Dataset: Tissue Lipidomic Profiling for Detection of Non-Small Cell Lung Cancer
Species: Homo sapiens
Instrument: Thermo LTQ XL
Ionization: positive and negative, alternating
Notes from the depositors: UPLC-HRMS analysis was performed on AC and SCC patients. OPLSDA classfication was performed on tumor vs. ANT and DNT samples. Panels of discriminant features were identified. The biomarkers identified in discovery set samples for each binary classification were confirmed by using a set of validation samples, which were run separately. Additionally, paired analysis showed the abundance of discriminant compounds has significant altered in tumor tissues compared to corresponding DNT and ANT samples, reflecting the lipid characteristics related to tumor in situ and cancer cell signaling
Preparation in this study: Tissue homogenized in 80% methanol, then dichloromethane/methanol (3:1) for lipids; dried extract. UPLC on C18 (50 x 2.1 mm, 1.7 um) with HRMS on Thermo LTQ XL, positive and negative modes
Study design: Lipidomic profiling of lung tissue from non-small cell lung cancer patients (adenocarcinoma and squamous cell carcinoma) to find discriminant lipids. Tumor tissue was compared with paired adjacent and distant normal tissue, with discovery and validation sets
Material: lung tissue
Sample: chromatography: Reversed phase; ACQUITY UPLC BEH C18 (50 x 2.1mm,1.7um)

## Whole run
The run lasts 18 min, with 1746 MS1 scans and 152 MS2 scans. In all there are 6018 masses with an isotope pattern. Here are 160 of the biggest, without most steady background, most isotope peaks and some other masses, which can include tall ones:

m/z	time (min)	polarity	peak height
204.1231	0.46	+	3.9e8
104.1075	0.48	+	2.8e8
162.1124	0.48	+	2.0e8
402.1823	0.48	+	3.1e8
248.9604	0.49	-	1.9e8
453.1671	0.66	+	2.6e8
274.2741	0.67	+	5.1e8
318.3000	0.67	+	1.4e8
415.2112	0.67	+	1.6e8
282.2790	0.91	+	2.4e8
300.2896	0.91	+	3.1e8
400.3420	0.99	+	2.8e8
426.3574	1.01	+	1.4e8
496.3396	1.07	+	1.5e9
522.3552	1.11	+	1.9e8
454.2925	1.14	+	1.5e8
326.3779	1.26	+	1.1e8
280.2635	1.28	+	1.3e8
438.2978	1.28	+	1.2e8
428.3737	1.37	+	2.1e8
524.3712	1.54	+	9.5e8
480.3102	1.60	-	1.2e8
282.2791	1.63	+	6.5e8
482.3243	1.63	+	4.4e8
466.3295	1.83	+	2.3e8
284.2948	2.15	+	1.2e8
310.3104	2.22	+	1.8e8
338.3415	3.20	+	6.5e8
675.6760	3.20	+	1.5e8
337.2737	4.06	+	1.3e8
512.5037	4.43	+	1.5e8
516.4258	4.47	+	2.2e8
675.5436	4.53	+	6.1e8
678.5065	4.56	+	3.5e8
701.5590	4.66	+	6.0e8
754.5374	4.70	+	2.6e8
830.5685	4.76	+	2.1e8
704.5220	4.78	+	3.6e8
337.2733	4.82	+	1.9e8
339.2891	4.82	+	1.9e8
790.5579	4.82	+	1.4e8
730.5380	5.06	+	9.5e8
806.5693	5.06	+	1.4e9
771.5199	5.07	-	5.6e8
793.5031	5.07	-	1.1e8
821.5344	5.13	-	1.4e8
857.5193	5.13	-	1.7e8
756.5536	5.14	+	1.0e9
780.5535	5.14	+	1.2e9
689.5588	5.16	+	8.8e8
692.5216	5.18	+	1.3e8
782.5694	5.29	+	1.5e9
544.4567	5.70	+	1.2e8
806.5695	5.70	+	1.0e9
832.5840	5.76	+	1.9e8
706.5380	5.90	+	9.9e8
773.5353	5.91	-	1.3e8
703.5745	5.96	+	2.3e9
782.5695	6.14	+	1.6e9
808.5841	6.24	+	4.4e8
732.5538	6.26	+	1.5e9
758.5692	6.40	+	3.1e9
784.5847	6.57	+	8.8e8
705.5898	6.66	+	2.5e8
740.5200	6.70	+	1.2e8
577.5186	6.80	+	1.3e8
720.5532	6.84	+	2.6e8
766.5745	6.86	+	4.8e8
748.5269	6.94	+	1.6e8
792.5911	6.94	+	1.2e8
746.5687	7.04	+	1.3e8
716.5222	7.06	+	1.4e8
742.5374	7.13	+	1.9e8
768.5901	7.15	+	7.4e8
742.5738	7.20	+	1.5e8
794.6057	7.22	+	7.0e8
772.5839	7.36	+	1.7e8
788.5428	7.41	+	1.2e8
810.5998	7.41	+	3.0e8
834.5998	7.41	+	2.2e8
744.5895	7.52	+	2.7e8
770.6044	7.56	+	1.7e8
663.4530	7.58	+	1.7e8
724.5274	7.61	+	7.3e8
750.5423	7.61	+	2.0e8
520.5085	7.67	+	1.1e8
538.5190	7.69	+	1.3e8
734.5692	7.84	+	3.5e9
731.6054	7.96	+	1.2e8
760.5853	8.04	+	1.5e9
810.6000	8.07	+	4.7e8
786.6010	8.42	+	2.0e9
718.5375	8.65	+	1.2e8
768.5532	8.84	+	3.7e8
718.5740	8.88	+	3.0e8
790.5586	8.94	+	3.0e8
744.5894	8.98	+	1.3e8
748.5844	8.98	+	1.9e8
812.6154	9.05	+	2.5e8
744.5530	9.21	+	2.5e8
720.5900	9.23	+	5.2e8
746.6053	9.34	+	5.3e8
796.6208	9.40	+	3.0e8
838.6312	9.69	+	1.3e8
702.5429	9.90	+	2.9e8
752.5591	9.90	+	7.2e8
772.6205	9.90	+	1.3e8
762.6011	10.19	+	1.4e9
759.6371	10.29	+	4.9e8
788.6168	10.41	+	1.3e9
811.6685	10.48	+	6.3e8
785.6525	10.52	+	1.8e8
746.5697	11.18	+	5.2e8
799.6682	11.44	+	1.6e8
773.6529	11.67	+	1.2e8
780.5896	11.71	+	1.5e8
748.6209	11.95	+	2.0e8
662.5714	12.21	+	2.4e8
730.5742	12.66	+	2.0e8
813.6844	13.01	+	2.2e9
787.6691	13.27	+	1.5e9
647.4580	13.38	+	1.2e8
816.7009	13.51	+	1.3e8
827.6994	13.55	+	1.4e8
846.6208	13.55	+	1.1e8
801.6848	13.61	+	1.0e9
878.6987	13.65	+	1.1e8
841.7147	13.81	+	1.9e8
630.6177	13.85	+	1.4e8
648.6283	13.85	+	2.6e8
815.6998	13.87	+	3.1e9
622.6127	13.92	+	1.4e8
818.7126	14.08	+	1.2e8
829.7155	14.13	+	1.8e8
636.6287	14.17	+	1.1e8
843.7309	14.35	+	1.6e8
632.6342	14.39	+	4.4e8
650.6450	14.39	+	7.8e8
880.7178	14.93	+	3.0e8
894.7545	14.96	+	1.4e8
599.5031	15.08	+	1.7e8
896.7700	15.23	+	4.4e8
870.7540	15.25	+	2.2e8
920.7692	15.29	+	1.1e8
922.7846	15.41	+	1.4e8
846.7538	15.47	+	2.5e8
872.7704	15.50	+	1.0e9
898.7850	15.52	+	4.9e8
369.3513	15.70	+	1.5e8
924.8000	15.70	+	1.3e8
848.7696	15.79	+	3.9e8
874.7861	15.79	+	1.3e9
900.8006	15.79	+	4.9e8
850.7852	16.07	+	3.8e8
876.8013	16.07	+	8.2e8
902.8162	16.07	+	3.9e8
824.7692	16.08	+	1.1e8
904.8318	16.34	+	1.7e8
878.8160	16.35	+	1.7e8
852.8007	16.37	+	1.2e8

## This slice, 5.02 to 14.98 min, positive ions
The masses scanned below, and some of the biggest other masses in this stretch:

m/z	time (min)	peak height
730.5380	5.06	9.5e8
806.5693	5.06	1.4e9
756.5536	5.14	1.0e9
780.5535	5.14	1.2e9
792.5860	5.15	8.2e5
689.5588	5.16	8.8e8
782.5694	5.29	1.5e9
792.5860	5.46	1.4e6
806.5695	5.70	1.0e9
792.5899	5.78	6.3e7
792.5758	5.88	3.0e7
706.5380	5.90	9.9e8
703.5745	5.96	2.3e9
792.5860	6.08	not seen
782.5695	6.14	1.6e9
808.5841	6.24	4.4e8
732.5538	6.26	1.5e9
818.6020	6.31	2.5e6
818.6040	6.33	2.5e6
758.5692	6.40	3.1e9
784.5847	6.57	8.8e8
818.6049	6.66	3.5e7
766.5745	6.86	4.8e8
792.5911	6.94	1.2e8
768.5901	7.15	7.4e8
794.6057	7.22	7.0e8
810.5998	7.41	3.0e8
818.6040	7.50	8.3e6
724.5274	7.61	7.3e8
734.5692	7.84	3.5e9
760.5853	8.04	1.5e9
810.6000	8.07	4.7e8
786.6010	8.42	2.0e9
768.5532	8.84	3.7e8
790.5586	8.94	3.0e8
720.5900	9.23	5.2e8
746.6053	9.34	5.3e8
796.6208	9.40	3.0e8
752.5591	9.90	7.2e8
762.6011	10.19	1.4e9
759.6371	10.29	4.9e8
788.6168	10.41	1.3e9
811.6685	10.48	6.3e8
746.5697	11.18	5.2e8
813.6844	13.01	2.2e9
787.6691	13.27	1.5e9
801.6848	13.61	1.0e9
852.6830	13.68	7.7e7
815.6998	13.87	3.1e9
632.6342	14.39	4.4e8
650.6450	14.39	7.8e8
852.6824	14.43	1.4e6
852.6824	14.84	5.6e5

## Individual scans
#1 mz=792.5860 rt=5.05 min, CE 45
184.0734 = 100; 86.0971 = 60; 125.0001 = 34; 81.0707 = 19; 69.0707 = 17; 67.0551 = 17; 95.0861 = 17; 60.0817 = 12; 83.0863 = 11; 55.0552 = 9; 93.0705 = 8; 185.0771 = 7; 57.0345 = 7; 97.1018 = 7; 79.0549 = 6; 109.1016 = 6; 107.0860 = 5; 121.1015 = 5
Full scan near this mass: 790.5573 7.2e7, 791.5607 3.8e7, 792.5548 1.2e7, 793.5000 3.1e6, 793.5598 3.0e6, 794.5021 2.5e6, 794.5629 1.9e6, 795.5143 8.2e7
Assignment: Lipid: PC O-38:6 (C46H82NO7P, [M+H]+).
Assigned peaks: m/z 67.0551 C5H7+; m/z 69.0707 C5H9+; m/z 79.0549 C6H7+; m/z 81.0707 C6H9+; m/z 83.0863 C6H11+; m/z 86.0971 C5H12N+; m/z 93.0705 C7H9+; m/z 95.0861 C7H11+; m/z 97.1018 C7H13+; m/z 107.0860 C8H11+; m/z 109.1016 C8H13+; m/z 121.1015 C9H13+; m/z 125.0001 C2H6O4P+; m/z 184.0734 C5H15NO4P+

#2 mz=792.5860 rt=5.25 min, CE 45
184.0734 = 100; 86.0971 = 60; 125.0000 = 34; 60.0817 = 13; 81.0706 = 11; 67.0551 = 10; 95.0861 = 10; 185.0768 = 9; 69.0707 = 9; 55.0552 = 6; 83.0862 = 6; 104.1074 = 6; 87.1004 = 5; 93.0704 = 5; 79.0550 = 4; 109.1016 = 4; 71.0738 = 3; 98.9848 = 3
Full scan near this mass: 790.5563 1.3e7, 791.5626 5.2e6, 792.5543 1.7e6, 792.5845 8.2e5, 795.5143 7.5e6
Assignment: Likely the lipid PC O-38:6 (C46H82NO7P, [M+H]+). Confidence 0.88. The spectrum may be mixed.
Assigned peaks: m/z 60.0817 C3H10N+; m/z 67.0551 C5H7+; m/z 69.0707 C5H9+; m/z 81.0706 C6H9+; m/z 83.0862 C6H11+; m/z 86.0971 C5H12N+; m/z 93.0704 C7H9+; m/z 95.0861 C7H11+; m/z 104.1074 C5H14NO+; m/z 125.0000 C2H6O4P+; m/z 184.0734 C5H15NO4P+

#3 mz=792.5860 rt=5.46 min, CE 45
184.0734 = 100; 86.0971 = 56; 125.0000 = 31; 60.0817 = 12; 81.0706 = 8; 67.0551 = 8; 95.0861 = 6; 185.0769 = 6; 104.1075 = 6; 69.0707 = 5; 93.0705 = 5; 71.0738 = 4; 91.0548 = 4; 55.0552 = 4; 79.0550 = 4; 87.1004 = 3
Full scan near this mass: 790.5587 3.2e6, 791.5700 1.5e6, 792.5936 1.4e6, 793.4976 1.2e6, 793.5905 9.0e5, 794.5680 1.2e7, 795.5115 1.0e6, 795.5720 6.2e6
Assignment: [M+H]+ of PC O-38:6, C46H82NO7P (rule-based lipid annotation).
Assigned peaks: m/z 67.0551 C5H7+; m/z 69.0707 C5H9+; m/z 81.0706 C6H9+; m/z 86.0971 C5H12N+; m/z 91.0548 C7H7+; m/z 93.0705 C7H9+; m/z 95.0861 C7H11+; m/z 104.1075 C5H14NO+; m/z 125.0000 C2H6O4P+; m/z 184.0734 C5H15NO4P+

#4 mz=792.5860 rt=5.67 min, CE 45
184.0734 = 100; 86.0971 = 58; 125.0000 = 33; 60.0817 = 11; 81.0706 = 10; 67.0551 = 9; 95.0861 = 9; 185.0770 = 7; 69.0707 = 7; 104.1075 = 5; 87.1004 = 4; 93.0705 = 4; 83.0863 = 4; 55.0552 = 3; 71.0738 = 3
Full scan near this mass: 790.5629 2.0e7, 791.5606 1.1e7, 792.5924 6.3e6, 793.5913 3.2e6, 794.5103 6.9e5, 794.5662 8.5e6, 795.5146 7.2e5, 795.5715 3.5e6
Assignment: Level 3: PC O-38:6 | C46H82NO7P | [M+H]+.
Assigned peaks: m/z 60.0817 C3H10N+; m/z 67.0551 C5H7+; m/z 69.0707 C5H9+; m/z 81.0706 C6H9+; m/z 86.0971 C5H12N+; m/z 95.0861 C7H11+; m/z 104.1075 C5H14NO+; m/z 125.0000 C2H6O4P+; m/z 184.0734 C5H15NO4P+

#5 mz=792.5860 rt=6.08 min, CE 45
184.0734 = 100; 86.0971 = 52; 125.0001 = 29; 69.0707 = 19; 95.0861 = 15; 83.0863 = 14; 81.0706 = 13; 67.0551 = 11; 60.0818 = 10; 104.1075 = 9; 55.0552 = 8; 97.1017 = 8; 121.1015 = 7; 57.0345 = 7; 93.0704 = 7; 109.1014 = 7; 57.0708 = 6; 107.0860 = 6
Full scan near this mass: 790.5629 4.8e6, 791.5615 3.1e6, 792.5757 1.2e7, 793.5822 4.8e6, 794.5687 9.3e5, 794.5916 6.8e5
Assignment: ether phosphatidylcholine; PC O-38:6; C46H82NO7P; [M+H]+.
Assigned peaks: m/z 67.0551 C5H7+; m/z 69.0707 C5H9+; m/z 81.0706 C6H9+; m/z 83.0863 C6H11+; m/z 86.0971 C5H12N+; m/z 93.0704 C7H9+; m/z 95.0861 C7H11+; m/z 97.1017 C7H13+; m/z 104.1075 C5H14NO+; m/z 107.0860 C8H11+; m/z 109.1014 C8H13+; m/z 121.1015 C9H13+; m/z 125.0001 C2H6O4P+; m/z 184.0734 C5H15NO4P+

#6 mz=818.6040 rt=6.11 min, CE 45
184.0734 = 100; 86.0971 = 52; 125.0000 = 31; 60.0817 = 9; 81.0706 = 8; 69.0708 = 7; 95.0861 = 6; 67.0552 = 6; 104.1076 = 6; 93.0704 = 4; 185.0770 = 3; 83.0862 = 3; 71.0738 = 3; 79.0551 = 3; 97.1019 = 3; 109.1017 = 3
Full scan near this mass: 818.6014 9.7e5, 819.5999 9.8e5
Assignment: Level 3: PC O-40:7 | C48H84NO7P | [M+H]+.
Assigned peaks: m/z 67.0552 C5H7+; m/z 69.0708 C5H9+; m/z 81.0706 C6H9+; m/z 86.0971 C5H12N+; m/z 95.0861 C7H11+; m/z 104.1076 C5H14NO+; m/z 125.0000 C2H6O4P+; m/z 184.0734 C5H15NO4P+

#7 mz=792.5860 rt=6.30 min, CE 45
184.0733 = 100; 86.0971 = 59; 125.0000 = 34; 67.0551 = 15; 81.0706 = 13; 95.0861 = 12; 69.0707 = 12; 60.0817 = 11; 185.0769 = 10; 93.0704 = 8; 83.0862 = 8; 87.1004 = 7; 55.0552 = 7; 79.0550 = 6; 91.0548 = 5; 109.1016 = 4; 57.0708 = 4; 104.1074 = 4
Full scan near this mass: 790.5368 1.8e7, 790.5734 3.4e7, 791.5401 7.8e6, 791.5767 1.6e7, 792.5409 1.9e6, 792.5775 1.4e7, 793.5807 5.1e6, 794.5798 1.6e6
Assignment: ether phosphatidylcholine; PC O-38:6; C46H82NO7P; [M+H]+.
Assigned peaks: m/z 57.0708 C4H9+; m/z 60.0817 C3H10N+; m/z 67.0551 C5H7+; m/z 69.0707 C5H9+; m/z 79.0550 C6H7+; m/z 81.0706 C6H9+; m/z 83.0862 C6H11+; m/z 86.0971 C5H12N+; m/z 91.0548 C7H7+; m/z 93.0704 C7H9+; m/z 95.0861 C7H11+; m/z 104.1074 C5H14NO+; m/z 109.1016 C8H13+; m/z 125.0000 C2H6O4P+; m/z 184.0733 C5H15NO4P+

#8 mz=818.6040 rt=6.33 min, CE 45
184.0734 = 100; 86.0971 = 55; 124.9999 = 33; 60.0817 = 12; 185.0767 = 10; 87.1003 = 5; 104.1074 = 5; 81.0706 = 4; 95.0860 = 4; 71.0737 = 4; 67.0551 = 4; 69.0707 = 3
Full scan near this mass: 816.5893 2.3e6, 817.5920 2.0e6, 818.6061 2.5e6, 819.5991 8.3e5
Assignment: Level 3: PC O-40:7 | C48H84NO7P | [M+H]+.
Assigned peaks: m/z 60.0817 C3H10N+; m/z 81.0706 C6H9+; m/z 86.0971 C5H12N+; m/z 104.1074 C5H14NO+; m/z 124.9999 C2H6O4P+; m/z 184.0734 C5H15NO4P+

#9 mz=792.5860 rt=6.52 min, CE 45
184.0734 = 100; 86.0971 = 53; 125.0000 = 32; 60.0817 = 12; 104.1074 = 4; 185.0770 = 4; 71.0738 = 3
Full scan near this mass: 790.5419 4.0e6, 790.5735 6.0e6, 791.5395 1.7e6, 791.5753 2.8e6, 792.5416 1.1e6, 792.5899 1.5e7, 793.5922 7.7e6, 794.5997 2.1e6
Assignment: ether phosphatidylcholine; PC O-38:6; C46H82NO7P; [M+H]+. Sum composition; the individual chains are not resolved.
Assigned peaks: m/z 60.0817 C3H10N+; m/z 86.0971 C5H12N+; m/z 104.1074 C5H14NO+; m/z 125.0000 C2H6O4P+; m/z 184.0734 C5H15NO4P+

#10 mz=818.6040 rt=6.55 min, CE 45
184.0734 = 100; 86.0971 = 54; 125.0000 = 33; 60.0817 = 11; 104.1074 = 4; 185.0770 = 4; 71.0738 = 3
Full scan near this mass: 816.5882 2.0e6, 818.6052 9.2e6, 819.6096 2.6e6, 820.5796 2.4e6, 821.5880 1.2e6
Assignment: [M+H]+ of PC O-40:7, C48H84NO7P (rule-based lipid annotation).
Assigned peaks: m/z 60.0817 C3H10N+; m/z 86.0971 C5H12N+; m/z 104.1074 C5H14NO+; m/z 125.0000 C2H6O4P+; m/z 184.0734 C5H15NO4P+

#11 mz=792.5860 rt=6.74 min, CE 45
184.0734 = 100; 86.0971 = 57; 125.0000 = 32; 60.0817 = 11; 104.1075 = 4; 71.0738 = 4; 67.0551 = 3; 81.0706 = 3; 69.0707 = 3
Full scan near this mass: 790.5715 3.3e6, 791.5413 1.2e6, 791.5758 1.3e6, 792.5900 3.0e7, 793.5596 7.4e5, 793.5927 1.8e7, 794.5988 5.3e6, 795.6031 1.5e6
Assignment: Level 3: PC O-38:6 | C46H82NO7P | [M+H]+.
Assigned peaks: m/z 60.0817 C3H10N+; m/z 86.0971 C5H12N+; m/z 125.0000 C2H6O4P+; m/z 184.0734 C5H15NO4P+

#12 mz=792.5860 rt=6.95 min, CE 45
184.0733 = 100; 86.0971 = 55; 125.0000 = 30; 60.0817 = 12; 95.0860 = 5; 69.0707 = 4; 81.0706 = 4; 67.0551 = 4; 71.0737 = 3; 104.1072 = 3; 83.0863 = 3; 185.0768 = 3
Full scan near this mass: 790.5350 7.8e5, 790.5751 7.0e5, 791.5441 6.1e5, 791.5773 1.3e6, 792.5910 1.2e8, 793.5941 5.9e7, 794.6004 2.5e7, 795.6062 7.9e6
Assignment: Lipid: PC O-38:6 (C46H82NO7P, [M+H]+). Only the total of carbons and double bonds is known.
Assigned peaks: m/z 60.0817 C3H10N+; m/z 69.0707 C5H9+; m/z 81.0706 C6H9+; m/z 86.0971 C5H12N+; m/z 95.0860 C7H11+; m/z 125.0000 C2H6O4P+; m/z 184.0733 C5H15NO4P+

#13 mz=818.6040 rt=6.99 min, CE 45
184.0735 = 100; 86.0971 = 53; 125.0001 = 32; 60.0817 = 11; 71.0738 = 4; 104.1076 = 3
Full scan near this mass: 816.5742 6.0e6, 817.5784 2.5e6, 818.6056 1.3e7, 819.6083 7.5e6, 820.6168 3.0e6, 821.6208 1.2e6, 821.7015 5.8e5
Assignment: ether phosphatidylcholine; PC O-40:7; C48H84NO7P; [M+H]+.
Assigned peaks: m/z 60.0817 C3H10N+; m/z 86.0971 C5H12N+; m/z 125.0001 C2H6O4P+; m/z 184.0735 C5H15NO4P+

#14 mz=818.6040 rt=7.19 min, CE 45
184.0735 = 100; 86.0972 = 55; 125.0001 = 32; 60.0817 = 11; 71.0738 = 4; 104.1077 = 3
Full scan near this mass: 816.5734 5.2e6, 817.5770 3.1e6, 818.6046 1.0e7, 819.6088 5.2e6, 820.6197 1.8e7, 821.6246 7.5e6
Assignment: ether phosphatidylcholine; PC O-40:7; C48H84NO7P; [M+H]+.
Assigned peaks: m/z 86.0972 C5H12N+; m/z 125.0001 C2H6O4P+; m/z 184.0735 C5H15NO4P+

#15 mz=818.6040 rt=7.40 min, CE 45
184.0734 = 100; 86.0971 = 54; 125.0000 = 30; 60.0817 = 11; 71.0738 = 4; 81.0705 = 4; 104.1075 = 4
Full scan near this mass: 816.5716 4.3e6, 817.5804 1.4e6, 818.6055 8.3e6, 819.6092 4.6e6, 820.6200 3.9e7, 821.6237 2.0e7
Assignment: Lipid: PC O-40:7 (C48H84NO7P, [M+H]+).
Assigned peaks: m/z 60.0817 C3H10N+; m/z 86.0971 C5H12N+; m/z 125.0000 C2H6O4P+; m/z 184.0734 C5H15NO4P+

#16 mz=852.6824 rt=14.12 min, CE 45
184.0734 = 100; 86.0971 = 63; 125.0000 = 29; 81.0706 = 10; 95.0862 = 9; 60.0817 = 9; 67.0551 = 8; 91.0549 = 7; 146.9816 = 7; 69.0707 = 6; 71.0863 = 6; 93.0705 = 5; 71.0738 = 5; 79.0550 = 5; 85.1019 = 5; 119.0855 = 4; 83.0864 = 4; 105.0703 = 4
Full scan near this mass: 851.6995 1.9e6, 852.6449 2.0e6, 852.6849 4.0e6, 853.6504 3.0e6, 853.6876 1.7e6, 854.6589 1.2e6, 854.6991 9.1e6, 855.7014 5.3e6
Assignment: Tentatively the lipid PC O-42:4 (C50H94NO7P, [M+H]+). Confidence 0.66.
Assigned peaks: m/z 67.0551 C5H7+; m/z 69.0707 C5H9+; m/z 71.0863 C5H11+; m/z 79.0550 C6H7+; m/z 81.0706 C6H9+; m/z 83.0864 C6H11+; m/z 85.1019 C6H13+; m/z 86.0971 C5H12N+; m/z 91.0549 C7H7+; m/z 93.0705 C7H9+; m/z 95.0862 C7H11+; m/z 105.0703 C8H9+; m/z 119.0855 C9H11+; m/z 125.0000 C2H6O4P+; m/z 184.0734 C5H15NO4P+

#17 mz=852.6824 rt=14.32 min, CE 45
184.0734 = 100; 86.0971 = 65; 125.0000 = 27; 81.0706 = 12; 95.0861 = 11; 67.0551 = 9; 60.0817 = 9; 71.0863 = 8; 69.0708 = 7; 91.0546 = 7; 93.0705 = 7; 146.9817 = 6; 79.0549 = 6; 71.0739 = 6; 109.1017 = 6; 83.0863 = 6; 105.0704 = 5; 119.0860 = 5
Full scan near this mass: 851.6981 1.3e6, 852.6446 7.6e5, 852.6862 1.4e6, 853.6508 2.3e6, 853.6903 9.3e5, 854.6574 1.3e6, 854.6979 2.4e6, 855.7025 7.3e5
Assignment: Tentatively the lipid PC O-42:4 (C50H94NO7P, [M+H]+). Confidence 0.66.
Assigned peaks: m/z 60.0817 C3H10N+; m/z 67.0551 C5H7+; m/z 71.0863 C5H11+; m/z 79.0549 C6H7+; m/z 81.0706 C6H9+; m/z 83.0863 C6H11+; m/z 86.0971 C5H12N+; m/z 91.0546 C7H7+; m/z 93.0705 C7H9+; m/z 95.0861 C7H11+; m/z 105.0704 C8H9+; m/z 109.1017 C8H13+; m/z 119.0860 C9H11+; m/z 125.0000 C2H6O4P+; m/z 184.0734 C5H15NO4P+

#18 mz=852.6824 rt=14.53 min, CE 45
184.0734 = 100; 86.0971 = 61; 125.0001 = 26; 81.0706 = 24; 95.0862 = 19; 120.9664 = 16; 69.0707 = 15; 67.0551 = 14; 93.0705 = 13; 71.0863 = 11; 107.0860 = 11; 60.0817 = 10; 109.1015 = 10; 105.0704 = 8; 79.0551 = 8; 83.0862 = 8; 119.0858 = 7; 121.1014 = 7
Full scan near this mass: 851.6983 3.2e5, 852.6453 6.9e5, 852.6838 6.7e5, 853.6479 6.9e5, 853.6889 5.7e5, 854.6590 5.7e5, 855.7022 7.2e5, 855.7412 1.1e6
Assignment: C50H95NO7P+; most likely C50H94NO7P as [M+H]+. No structure assigned. This spectrum alone may not be enough to confirm it. Confidence 0.70. The spectrum may be mixed.
Assigned peaks: m/z 67.0551 C5H7+; m/z 69.0707 C5H9+; m/z 71.0863 C5H11+; m/z 79.0551 C6H7+; m/z 81.0706 C6H9+; m/z 83.0862 C6H11+; m/z 86.0971 C5H12N+; m/z 93.0705 C7H9+; m/z 95.0862 C7H11+; m/z 105.0704 C8H9+; m/z 107.0860 C8H11+; m/z 109.1015 C8H13+; m/z 119.0858 C9H11+; m/z 121.1014 C9H13+; m/z 125.0001 C2H6O4P+; m/z 184.0734 C5H15NO4P+

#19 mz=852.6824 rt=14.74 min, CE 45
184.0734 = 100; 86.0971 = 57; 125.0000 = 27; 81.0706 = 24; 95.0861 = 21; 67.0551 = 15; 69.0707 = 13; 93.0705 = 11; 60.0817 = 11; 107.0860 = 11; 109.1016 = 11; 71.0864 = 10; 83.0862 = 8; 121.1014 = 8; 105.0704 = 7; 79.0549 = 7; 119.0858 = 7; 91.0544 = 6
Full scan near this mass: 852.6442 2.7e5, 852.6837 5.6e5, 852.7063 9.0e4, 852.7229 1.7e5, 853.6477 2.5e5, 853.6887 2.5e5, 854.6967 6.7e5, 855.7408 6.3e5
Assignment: Lipid PC O-42:4 (C50H94NO7P, [M+H]+); chains and positions are not fixed. A better scan would help confirm this. Confidence 0.93.
Assigned peaks: m/z 60.0817 C3H10N+; m/z 67.0551 C5H7+; m/z 69.0707 C5H9+; m/z 71.0864 C5H11+; m/z 79.0549 C6H7+; m/z 81.0706 C6H9+; m/z 83.0862 C6H11+; m/z 86.0971 C5H12N+; m/z 91.0544 C7H7+; m/z 93.0705 C7H9+; m/z 95.0861 C7H11+; m/z 105.0704 C8H9+; m/z 107.0860 C8H11+; m/z 109.1016 C8H13+; m/z 119.0858 C9H11+; m/z 121.1014 C9H13+; m/z 125.0000 C2H6O4P+; m/z 184.0734 C5H15NO4P+

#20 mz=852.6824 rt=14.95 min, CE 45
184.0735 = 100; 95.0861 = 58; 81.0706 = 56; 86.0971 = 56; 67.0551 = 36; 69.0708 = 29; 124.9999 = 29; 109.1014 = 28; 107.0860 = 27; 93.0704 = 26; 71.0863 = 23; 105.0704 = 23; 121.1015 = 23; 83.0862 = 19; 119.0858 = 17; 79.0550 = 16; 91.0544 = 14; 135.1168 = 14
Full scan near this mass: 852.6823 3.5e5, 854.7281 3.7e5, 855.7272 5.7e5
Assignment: ether phosphatidylcholine; PC O-42:4; C50H94NO7P; [M+H]+.
Assigned peaks: m/z 67.0551 C5H7+; m/z 69.0708 C5H9+; m/z 71.0863 C5H11+; m/z 79.0550 C6H7+; m/z 81.0706 C6H9+; m/z 83.0862 C6H11+; m/z 86.0971 C5H12N+; m/z 91.0544 C7H7+; m/z 93.0704 C7H9+; m/z 95.0861 C7H11+; m/z 105.0704 C8H9+; m/z 107.0860 C8H11+; m/z 109.1014 C8H13+; m/z 119.0858 C9H11+; m/z 121.1015 C9H13+; m/z 124.9999 C2H6O4P+; m/z 135.1168 C10H15+; m/z 184.0735 C5H15NO4P+

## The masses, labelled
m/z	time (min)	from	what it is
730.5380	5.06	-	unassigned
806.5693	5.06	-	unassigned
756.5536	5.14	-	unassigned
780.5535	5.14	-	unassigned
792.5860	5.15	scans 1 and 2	PC O-38:6, C46H82NO7P [M+H]+
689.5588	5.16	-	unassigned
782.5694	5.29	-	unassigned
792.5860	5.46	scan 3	PC O-38:6, C46H82NO7P [M+H]+
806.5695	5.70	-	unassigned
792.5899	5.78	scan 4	PC O-38:6, C46H82NO7P [M+H]+
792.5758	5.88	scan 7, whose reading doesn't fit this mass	unassigned
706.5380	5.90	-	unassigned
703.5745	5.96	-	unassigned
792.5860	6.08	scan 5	PC O-38:6, C46H82NO7P [M+H]+ (not in the survey scan, so doubtful)
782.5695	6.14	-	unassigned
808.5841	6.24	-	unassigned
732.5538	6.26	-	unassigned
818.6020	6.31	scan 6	PC O-40:7, C48H84NO7P [M+H]+
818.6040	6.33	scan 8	PC O-40:7, C48H84NO7P [M+H]+
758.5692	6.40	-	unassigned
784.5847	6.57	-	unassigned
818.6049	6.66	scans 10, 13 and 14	PC O-40:7, C48H84NO7P [M+H]+
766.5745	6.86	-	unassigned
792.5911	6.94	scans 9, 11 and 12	PC O-38:6, C46H82NO7P [M+H]+
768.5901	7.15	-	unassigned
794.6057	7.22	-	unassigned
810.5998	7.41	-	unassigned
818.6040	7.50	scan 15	PC O-40:7, C48H84NO7P [M+H]+
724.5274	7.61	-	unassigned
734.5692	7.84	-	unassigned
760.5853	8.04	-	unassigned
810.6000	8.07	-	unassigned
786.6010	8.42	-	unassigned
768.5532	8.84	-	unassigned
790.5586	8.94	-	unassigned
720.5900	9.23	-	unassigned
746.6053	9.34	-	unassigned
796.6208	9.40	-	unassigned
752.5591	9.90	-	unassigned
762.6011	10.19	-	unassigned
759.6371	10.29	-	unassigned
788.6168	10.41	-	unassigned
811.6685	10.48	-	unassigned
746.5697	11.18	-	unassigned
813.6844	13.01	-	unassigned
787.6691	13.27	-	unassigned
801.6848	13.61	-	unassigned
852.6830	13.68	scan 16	tentatively PC O-42:4, C50H94NO7P [M+H]+
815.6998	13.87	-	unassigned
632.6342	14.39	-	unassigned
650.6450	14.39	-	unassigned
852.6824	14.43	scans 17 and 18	tentatively PC O-42:4, C50H94NO7P [M+H]+
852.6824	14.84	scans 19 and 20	likely PC O-42:4, C50H94NO7P [M+H]+